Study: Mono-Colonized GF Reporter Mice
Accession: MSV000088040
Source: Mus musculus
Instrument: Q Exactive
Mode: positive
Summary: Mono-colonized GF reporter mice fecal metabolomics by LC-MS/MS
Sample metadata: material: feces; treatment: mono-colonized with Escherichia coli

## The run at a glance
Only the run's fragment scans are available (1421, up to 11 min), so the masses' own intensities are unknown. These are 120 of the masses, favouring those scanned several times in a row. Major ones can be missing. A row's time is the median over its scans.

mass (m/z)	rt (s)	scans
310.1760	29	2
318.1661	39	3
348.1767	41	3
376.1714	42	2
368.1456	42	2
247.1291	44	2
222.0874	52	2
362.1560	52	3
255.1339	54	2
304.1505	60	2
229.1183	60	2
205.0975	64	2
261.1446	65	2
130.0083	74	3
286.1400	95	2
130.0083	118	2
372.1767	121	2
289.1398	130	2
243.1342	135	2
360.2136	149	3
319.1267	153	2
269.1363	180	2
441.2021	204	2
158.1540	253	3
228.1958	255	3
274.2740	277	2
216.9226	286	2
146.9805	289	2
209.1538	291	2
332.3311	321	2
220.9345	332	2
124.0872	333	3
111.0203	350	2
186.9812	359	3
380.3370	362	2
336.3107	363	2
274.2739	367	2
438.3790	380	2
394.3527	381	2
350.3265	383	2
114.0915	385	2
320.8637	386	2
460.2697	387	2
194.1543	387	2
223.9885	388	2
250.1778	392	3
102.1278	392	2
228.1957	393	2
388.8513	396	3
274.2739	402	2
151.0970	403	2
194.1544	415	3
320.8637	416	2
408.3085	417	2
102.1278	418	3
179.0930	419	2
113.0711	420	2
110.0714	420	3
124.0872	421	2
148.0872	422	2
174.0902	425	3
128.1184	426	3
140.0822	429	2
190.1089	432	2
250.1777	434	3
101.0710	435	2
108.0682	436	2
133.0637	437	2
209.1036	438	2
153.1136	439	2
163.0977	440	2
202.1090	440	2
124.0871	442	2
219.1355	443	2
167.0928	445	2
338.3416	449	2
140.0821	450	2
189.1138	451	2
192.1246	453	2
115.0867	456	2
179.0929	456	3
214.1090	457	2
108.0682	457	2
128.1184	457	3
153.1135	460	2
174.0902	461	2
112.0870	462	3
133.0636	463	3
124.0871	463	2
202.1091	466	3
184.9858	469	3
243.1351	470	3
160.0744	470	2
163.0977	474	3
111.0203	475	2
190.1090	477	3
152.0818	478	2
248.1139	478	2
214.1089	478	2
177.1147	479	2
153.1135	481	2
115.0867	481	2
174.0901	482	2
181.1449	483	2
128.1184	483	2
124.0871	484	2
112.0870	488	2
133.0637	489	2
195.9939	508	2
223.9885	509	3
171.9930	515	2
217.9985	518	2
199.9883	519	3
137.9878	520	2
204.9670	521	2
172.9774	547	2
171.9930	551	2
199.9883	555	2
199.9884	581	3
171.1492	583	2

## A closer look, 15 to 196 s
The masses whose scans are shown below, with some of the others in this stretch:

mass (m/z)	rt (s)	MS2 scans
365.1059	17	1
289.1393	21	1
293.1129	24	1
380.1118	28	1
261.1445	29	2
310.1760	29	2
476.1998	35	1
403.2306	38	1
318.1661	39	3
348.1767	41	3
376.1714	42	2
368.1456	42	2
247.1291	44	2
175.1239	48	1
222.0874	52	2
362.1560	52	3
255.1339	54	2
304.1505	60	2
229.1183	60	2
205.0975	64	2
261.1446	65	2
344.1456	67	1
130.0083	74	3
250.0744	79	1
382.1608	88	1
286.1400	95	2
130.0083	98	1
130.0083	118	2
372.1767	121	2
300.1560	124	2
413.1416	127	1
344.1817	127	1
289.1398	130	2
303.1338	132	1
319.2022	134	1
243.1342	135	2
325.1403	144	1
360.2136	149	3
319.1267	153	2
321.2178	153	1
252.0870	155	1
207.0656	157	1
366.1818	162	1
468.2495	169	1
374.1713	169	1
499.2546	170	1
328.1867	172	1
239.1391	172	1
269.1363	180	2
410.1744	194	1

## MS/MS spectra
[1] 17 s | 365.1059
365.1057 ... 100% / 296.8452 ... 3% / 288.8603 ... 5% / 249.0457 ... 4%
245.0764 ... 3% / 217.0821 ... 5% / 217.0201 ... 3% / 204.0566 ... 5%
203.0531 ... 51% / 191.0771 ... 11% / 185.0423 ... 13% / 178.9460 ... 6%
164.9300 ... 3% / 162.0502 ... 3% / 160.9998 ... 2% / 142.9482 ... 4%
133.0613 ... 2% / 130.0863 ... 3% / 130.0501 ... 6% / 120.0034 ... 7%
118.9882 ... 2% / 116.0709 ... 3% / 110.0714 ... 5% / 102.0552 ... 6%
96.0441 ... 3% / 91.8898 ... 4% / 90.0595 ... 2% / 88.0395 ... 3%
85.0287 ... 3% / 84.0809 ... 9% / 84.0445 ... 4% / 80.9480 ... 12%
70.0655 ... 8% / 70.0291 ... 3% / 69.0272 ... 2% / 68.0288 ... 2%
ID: Precursor loses C6H10O5 to 203.0531, C6H12O6 to 185.0423. Small ions: 130.0501 C5H8NO3+, 116.0709 C5H10NO2+, 102.0552 C4H8NO2+, 88.0395 C3H6NO2+, 85.0287 C4H5O2+, 84.0809 C5H10N+, 84.0445 C4H6NO+, 70.0655 C4H8N+, 70.0291 C3H4NO+.

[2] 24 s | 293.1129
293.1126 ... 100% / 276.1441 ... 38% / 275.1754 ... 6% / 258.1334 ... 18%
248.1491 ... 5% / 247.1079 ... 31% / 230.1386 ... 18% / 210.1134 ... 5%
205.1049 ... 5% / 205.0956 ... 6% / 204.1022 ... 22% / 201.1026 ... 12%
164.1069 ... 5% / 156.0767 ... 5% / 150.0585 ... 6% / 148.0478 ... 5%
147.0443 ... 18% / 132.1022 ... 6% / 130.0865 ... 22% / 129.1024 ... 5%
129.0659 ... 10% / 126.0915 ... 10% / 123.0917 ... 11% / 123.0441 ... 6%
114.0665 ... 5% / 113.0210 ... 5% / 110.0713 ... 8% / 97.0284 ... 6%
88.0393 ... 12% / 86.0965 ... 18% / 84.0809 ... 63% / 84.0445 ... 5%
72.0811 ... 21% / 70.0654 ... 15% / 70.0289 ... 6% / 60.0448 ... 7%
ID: Likely formula C14H16N2O5 ([M+H]+, ion C14H17N2O5+). A better scan would help confirm this. (p = 0.74).
Peak formulas, by exact mass:
- 293.1126 C14H17N2O5+ (precursor)
- 247.1079 C13H15N2O3+
- 210.1134 C11H16NO3+
- 204.1022 C12H14NO2+
- 201.1026 C12H13N2O+
- 164.1069 C10H14NO+
- 147.0443 C9H7O2+
- 130.0865 C6H12NO2+
- 129.1024 C6H13N2O+
- 129.0659 C5H9N2O2+
- 126.0915 C7H12NO+
- 123.0917 C7H11N2+
- 123.0441 C7H7O2+
- 97.0284 C5H5O2+
- 88.0393 C3H6NO2+
- 86.0965 C5H12N+
- 84.0809 C5H10N+
- 84.0445 C4H6NO+
- 72.0811 C4H10N+
- 70.0654 C4H8N+
- 70.0289 C3H4NO+
- 60.0448 C2H6NO+

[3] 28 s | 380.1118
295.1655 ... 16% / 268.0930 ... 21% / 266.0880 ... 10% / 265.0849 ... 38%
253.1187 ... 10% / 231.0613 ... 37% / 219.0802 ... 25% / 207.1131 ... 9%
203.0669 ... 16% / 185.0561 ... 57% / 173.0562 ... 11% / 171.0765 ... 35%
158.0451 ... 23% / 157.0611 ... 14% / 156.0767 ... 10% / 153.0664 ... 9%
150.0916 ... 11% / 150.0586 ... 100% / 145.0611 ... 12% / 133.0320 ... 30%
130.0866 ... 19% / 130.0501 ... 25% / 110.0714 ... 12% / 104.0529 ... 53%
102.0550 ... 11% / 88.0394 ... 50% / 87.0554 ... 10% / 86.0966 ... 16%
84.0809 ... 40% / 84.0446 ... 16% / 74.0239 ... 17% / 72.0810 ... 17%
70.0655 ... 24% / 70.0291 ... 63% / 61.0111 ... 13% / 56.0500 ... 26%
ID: [M+H]+ of C13H21N3O8S; a weak lead is Met-Asp-Asp, CSCCC(N)C(=O)NC(CC(=O)O)C(=O)NC(CC(=O)O)C(=O)O or something close to it. (p = 0.51).
Peak formulas, by exact mass:
- 268.0930 C11H14N3O5+
- 265.0849 C9H17N2O5S+
- 253.1187 C12H17N2O4+
- 231.0613 C8H11N2O6+
- 219.0802 C8H15N2O3S+
- 207.1131 C11H15N2O2+
- 203.0669 C7H11N2O5+
- 185.0561 C7H9N2O4+
- 173.0562 C6H9N2O4+
- 171.0765 C7H11N2O3+
- 158.0451 C6H8NO4+
- 157.0611 C6H9N2O3+
- 156.0767 C6H10N3O2+
- 153.0664 C7H9N2O2+
- 150.0916 C9H12NO+
- 150.0586 C5H12NO2S+
- 145.0611 C5H9N2O3+
- 133.0320 C5H9O2S+
- 130.0866 C6H12NO2+
- 130.0501 C5H8NO3+
- 110.0714 C5H8N3+
- 104.0529 C4H10NS+
- 102.0550 C4H8NO2+
- 88.0394 C3H6NO2+
- 87.0554 C3H7N2O+
- 86.0966 C5H12N+
- 84.0809 C5H10N+
- 84.0446 C4H6NO+
- 74.0239 C2H4NO2+
- 72.0810 C4H10N+
- 70.0655 C4H8N+
- 70.0291 C3H4NO+
- 61.0111 C2H5S+
- 56.0500 C3H6N+

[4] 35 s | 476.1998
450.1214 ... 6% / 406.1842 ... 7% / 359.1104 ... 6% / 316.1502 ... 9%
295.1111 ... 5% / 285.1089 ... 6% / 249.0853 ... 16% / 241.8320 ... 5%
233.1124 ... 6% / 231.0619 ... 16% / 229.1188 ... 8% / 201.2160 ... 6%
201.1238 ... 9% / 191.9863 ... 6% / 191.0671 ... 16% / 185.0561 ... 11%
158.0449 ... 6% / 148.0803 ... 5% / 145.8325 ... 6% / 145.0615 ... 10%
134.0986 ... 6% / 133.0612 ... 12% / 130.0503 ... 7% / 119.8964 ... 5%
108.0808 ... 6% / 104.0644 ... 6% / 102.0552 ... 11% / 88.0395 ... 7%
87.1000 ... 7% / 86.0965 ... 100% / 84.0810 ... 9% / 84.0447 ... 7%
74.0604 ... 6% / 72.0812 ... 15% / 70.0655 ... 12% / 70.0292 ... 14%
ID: Small ions: 130.0503 C5H8NO3+, 108.0808 C7H10N+, 102.0552 C4H8NO2+, 88.0395 C3H6NO2+, 86.0965 C5H12N+, 84.0810 C5H10N+, 84.0447 C4H6NO+, 74.0604 C3H8NO+, 72.0812 C4H10N+, 70.0655 C4H8N+, 70.0292 C3H4NO+.

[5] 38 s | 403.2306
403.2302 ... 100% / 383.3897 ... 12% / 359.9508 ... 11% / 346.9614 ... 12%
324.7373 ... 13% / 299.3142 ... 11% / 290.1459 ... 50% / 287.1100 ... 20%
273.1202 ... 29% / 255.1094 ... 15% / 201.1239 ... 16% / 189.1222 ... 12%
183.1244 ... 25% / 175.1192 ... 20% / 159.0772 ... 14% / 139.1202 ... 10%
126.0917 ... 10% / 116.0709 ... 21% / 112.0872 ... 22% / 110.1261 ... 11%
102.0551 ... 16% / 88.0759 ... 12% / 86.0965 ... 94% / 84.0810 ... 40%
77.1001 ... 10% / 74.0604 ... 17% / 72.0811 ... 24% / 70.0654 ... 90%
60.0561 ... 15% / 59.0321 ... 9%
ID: [M+H]+ of C16H30N6O6; a weak lead is Asp-Ile-Arg, CCC(C)C(NC(=O)C(N)CC(=O)O)C(=O)NC(CCCN=C(N)N)C(=O)O or something close to it. (p = 0.51).
Peak formulas, by exact mass:
- 403.2302 C16H31N6O6+ (precursor)
- 290.1459 C10H20N5O5+
- 287.1100 C9H15N6O5+
- 273.1202 C10H17N4O5+
- 255.1094 C10H15N4O4+
- 201.1239 C9H17N2O3+
- 183.1244 C8H15N4O+
- 175.1192 C6H15N4O2+
- 159.0772 C6H11N2O3+
- 126.0917 C7H12NO+
- 116.0709 C5H10NO2+
- 112.0872 C5H10N3+
- 102.0551 C4H8NO2+
- 88.0759 C4H10NO+
- 86.0965 C5H12N+
- 84.0810 C5H10N+
- 74.0604 C3H8NO+
- 72.0811 C4H10N+
- 70.0654 C4H8N+

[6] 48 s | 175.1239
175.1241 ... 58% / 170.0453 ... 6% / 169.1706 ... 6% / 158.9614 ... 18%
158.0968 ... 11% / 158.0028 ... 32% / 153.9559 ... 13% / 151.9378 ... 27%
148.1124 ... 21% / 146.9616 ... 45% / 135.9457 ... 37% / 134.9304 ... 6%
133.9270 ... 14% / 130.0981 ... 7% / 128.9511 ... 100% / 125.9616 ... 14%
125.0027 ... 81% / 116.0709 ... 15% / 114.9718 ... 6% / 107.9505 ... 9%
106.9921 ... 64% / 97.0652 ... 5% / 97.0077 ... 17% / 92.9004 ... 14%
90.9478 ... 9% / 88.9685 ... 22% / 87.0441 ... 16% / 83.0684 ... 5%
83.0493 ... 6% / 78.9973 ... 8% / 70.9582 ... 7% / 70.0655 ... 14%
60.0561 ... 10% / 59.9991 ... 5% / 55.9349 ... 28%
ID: Ion formula C11H15N2+; adduct and structure open. Possibly formed in the source. Some main peaks are unassigned, so the spectrum may be mixed.

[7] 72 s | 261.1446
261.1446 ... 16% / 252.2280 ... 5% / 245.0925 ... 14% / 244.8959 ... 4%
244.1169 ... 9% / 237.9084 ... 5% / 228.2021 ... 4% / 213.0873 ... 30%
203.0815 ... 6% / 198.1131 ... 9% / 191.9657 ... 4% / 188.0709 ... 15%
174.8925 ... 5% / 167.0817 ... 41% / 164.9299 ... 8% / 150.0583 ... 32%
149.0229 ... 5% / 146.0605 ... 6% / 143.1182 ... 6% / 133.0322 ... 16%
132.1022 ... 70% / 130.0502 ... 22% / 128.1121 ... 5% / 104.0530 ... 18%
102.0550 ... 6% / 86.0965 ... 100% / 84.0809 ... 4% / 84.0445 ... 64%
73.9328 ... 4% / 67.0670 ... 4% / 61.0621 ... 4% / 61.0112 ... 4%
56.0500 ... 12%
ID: [M+H]+ of C11H20N2O5; a weak lead is gamma-Glutamylleucine, CC(C)CC(NC(=O)CCC(N)C(=O)O)C(=O)O or something close to it. (p = 0.59).
Peak formulas, by exact mass:
- 261.1446 C11H21N2O5+ (precursor)
- 244.1169 C11H18NO5+
- 213.0873 C9H13N2O4+
- 198.1131 C10H16NO3+
- 167.0817 C8H11N2O2+
- 146.0605 C9H8NO+
- 143.1182 C7H15N2O+
- 132.1022 C6H14NO2+
- 130.0502 C5H8NO3+
- 102.0550 C4H8NO2+
- 86.0965 C5H12N+
- 84.0809 C5H10N+
- 84.0445 C4H6NO+
- 56.0500 C3H6N+

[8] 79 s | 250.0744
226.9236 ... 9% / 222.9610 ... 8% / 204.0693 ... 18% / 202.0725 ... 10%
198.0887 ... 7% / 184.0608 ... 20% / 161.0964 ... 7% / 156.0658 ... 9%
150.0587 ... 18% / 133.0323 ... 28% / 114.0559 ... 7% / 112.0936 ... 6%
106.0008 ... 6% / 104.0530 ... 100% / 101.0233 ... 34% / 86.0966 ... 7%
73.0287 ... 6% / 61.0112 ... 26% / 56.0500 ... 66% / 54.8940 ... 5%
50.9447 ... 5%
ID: Likely N-succinyl methionine, CSCCC(NC(=O)CCC(=O)O)C(=O)O (C9H15NO5S, [M+H]+). (p = 0.75).
Peak formulas, by exact mass:
- 204.0693 C8H14NO3S+
- 184.0608 C8H10NO4+
- 156.0658 C7H10NO3+
- 150.0587 C5H12NO2S+
- 133.0323 C5H9O2S+
- 114.0559 C5H8NO2+
- 104.0530 C4H10NS+
- 101.0233 C4H5O3+
- 86.0966 C5H12N+
- 73.0287 C3H5O2+
- 61.0112 C2H5S+
- 56.0500 C3H6N+
Candidates for C9H15NO5S [M+H]+, with the chance of each:
- N-succinyl methionine, CSCCC(NC(=O)CCC(=O)O)C(=O)O (0.75)
- other (0.25)

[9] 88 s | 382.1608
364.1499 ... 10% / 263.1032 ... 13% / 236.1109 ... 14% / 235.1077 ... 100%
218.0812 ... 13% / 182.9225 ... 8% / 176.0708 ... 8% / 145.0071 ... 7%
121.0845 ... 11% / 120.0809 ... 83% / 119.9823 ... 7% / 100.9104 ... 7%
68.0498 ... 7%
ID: [M+H]+ of C17H23N3O7; a weak lead is Asp-Phe-Thr, CC(O)C(NC(=O)C(Cc1ccccc1)NC(=O)C(N)CC(=O)O)C(=O)O or something close to it. (p = 0.51). Class: Polypeptides.
Peak formulas, by exact mass:
- 364.1499 C17H22N3O6+
- 263.1032 C13H15N2O4+
- 235.1077 C12H15N2O3+
- 218.0812 C12H12NO3+
- 176.0708 C10H10NO2+
- 120.0809 C8H10N+
- 68.0498 C4H6N+
Candidates for C17H23N3O7 [M+H]+, with the chance of each:
- Asp-Phe-Thr, CC(O)C(NC(=O)C(Cc1ccccc1)NC(=O)C(N)CC(=O)O)C(=O)O (0.24)
- Phe-Asp-Thr, CC(O)C(NC(=O)C(CC(=O)O)NC(=O)C(N)Cc1ccccc1)C(=O)O (0.09)
- other (0.67)

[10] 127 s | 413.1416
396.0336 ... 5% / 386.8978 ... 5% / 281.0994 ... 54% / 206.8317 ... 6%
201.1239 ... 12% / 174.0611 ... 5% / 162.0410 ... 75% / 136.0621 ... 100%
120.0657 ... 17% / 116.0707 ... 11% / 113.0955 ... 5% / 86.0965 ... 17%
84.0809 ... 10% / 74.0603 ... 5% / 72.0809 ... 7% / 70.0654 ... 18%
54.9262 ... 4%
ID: Likely N6-Threonylcarbamoyladenosine, CC(O)C(NC(=O)Nc1ncnc2c1ncn2C1OC(CO)C(O)C1O)C(=O)O (C15H20N6O8, [M+H]+). (p = 0.73).
Peak formulas, by exact mass:
- 281.0994 C10H13N6O4+
- 201.1239 C9H17N2O3+
- 162.0410 C6H4N5O+
- 136.0621 C5H6N5+ protonated adenine
- 120.0657 C4H10NO3+
- 116.0707 C5H10NO2+
- 113.0955 C7H13O+
- 86.0965 C5H12N+
- 84.0809 C5H10N+
- 74.0603 C3H8NO+
- 72.0809 C4H10N+
- 70.0654 C4H8N+
Candidates for C15H20N6O8 [M+H]+, with the chance of each:
- N6-Threonylcarbamoyladenosine, CC(O)C(NC(=O)Nc1ncnc2c1ncn2C1OC(CO)C(O)C1O)C(=O)O (0.73)
- other (0.27)

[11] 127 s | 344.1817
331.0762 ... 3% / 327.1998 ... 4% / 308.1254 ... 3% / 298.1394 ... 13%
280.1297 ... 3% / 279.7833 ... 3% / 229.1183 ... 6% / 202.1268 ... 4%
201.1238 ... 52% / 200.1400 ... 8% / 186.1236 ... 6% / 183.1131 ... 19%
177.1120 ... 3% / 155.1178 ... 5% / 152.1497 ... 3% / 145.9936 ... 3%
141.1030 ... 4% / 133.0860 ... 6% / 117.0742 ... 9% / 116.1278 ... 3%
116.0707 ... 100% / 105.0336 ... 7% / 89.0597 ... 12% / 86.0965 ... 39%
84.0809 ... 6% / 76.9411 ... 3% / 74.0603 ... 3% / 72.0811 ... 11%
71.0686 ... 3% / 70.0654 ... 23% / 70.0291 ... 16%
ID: [M+H]+ of C15H25N3O6; a weak lead is Asp-Ile-Pro, CCC(C)C(NC(=O)C(N)CC(=O)O)C(=O)N1CCCC1C(=O)O or something close to it. (p = 0.54). Class: Carboxylic acids and derivatives.
Peak formulas, by exact mass:
- 298.1394 C13H20N3O5+
- 229.1183 C10H17N2O4+
- 201.1238 C9H17N2O3+
- 200.1400 C9H18N3O2+
- 186.1236 C8H16N3O2+
- 183.1131 C9H15N2O2+
- 155.1178 C8H15N2O+
- 141.1030 C7H13N2O+
- 133.0860 C6H13O3+
- 116.0707 C5H10NO2+
- 105.0336 C7H5O+
- 89.0597 C4H9O2+
- 86.0965 C5H12N+
- 84.0809 C5H10N+
- 72.0811 C4H10N+
- 70.0654 C4H8N+
- 70.0291 C3H4NO+

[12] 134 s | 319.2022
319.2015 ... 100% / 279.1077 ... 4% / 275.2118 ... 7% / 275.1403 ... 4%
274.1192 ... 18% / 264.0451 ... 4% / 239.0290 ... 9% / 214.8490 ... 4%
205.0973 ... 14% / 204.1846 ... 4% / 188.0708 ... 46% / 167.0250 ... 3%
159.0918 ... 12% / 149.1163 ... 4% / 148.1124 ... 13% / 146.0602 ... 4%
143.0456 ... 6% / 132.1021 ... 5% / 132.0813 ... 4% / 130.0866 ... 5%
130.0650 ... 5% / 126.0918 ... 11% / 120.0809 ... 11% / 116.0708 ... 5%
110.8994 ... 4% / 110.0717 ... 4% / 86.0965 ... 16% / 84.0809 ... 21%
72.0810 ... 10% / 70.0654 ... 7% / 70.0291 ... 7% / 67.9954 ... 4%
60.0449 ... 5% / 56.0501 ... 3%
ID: Precursor loses CO2 to 275.2118. Small ions: 159.0918 C10H11N2+, 148.1124 C10H14N+, 132.0813 C9H10N+, 130.0866 C6H12NO2+, 130.0650 C9H8N+, 126.0918 C7H12NO+, 120.0809 C8H10N+, 116.0708 C5H10NO2+, 86.0965 C5H12N+, 84.0809 C5H10N+, 72.0810 C4H10N+, 70.0654 C4H8N+, 70.0291 C3H4NO+, 60.0449 C2H6NO+, 56.0501 C3H6N+.

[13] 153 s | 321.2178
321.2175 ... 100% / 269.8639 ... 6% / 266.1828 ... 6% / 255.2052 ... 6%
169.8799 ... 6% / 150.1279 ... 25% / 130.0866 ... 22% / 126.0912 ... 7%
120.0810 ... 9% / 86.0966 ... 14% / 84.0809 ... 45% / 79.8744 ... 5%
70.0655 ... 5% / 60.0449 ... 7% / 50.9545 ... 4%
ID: Best ion formula, uncertain: C18H29N2O3+. A better scan would help confirm this. (p = 0.72).
Peak formulas, by exact mass:
- 321.2175 C18H29N2O3+ (precursor)
- 150.1279 C10H16N+
- 130.0866 C6H12NO2+
- 126.0912 C7H12NO+
- 120.0810 C8H10N+
- 86.0966 C5H12N+
- 84.0809 C5H10N+
- 70.0655 C4H8N+
- 60.0449 C2H6NO+

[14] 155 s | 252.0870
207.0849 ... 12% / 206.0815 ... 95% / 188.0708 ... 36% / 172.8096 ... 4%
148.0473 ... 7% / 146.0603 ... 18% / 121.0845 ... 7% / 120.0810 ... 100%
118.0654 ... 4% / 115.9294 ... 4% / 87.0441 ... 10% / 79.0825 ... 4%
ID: Likely n-carboxyacetyl-d-phenylalanine, O=C(O)CC(=O)NC(Cc1ccccc1)C(=O)O (C12H13NO5, [M+H]+). (p = 0.74).
Peak formulas, by exact mass:
- 206.0815 C11H12NO3+
- 188.0708 C11H10NO2+
- 146.0603 C9H8NO+
- 120.0810 C8H10N+ phenylalanine immonium
- 87.0441 C4H7O2+
Candidates for C12H13NO5 [M+H]+, with the chance of each:
- n-carboxyacetyl-d-phenylalanine, O=C(O)CC(=O)NC(Cc1ccccc1)C(=O)O (0.74)
- other (0.26)

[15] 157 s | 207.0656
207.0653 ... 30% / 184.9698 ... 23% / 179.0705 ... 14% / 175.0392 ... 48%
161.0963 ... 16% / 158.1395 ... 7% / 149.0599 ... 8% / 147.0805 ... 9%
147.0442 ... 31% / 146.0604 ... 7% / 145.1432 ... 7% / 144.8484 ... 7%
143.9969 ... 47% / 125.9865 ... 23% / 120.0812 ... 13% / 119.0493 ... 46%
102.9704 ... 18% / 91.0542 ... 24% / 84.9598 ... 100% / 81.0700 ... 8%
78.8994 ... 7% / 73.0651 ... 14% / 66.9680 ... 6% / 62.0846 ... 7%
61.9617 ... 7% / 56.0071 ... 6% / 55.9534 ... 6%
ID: Precursor loses CO to 179.0705, CH4O to 175.0392, C2H4O2 to 147.0442. Small ions: 91.0542 C7H7+, 81.0700 C6H9+.

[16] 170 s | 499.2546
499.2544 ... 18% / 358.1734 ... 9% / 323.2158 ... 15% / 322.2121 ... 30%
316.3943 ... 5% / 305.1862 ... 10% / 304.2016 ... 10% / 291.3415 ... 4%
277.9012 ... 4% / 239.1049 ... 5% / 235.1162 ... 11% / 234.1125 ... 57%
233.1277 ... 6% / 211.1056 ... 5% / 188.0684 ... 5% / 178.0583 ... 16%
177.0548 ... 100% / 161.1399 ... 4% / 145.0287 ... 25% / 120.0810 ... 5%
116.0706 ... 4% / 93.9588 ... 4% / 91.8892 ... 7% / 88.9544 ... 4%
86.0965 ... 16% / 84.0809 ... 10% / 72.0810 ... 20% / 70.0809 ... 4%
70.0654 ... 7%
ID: Likely formula C24H36N4O6 ([M+Na]+, ion C24H36N4NaO6+). This ion alone may not settle the call. (p = 0.88).
Peak formulas, by exact mass:
- 499.2544 C24H36N4NaO6+ (precursor)
- 358.1734 C17H25N3NaO4+
- 239.1049 C14H16NaO2+
- 234.1125 C13H16NO3+
- 233.1277 C13H17N2O2+
- 211.1056 C8H16N2NaO3+
- 188.0684 C9H11NNaO2+
- 177.0548 C10H9O3+
- 161.1399 C6H17N4O+
- 145.0287 C9H5O2+
- 120.0810 C8H10N+
- 116.0706 C5H10NO2+
- 86.0965 C5H12N+
- 84.0809 C5H10N+
- 72.0810 C4H10N+
- 70.0654 C4H8N+

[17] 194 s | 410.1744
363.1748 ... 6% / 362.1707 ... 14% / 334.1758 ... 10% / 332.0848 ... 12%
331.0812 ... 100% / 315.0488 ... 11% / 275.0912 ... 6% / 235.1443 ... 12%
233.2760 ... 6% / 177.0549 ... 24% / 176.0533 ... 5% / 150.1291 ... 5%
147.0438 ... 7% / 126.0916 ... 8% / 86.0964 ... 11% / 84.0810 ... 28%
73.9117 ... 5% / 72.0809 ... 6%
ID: Ion formula C19H28N3O5S+; adduct and structure open. A better scan would help confirm this. Some main peaks are unassigned, so the spectrum may be mixed.

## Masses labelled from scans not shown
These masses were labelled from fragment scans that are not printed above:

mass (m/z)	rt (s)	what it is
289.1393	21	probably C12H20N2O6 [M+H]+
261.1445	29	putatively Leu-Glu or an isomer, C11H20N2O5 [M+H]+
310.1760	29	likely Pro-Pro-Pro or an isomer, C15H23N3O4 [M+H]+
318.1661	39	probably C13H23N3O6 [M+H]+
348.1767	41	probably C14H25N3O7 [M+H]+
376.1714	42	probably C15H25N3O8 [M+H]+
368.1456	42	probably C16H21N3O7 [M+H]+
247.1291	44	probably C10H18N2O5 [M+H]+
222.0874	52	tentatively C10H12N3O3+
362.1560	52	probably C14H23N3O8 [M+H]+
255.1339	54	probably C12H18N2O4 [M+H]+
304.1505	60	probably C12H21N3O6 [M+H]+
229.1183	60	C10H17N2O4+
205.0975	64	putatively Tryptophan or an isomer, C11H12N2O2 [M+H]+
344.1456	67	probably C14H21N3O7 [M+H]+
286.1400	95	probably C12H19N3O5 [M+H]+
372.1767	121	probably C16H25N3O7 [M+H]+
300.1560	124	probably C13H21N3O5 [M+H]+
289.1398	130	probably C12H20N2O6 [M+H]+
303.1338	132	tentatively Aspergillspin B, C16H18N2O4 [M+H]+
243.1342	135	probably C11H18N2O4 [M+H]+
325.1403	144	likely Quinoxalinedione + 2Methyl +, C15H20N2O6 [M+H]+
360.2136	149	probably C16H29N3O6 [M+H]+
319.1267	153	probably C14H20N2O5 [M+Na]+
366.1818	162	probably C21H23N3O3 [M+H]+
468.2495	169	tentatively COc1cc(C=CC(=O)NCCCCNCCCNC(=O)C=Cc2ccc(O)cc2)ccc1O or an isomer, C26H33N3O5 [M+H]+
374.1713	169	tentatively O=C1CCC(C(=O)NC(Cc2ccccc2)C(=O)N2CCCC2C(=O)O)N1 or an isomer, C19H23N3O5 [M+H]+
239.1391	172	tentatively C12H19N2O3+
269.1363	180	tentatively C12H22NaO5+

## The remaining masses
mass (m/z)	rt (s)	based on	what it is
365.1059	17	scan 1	not assigned
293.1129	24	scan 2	probably C14H16N2O5 [M+H]+
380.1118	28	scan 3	tentatively Met-Asp-Asp or an isomer, C13H21N3O8S [M+H]+
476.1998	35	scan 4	not assigned
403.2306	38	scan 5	tentatively Asp-Ile-Arg or an isomer, C16H30N6O6 [M+H]+
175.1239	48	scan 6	probably C11H15N2+ (the spectrum may be mixed)
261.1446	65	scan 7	tentatively gamma-Glutamylleucine or an isomer, C11H20N2O5 [M+H]+
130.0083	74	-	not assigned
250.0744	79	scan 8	likely N-succinyl methionine, C9H15NO5S [M+H]+
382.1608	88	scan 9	tentatively Asp-Phe-Thr or an isomer, C17H23N3O7 [M+H]+
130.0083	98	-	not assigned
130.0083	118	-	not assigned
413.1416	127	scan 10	likely N6-Threonylcarbamoyladenosine, C15H20N6O8 [M+H]+
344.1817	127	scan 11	tentatively Asp-Ile-Pro or an isomer, C15H25N3O6 [M+H]+
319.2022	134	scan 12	not assigned
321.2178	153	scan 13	tentatively C18H29N2O3+
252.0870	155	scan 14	likely n-carboxyacetyl-d-phenylalanine, C12H13NO5 [M+H]+
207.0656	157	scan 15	not assigned
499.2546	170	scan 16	probably C24H36N4O6 [M+Na]+
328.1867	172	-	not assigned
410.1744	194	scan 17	probably C19H28N3O5S+ (the spectrum may be mixed)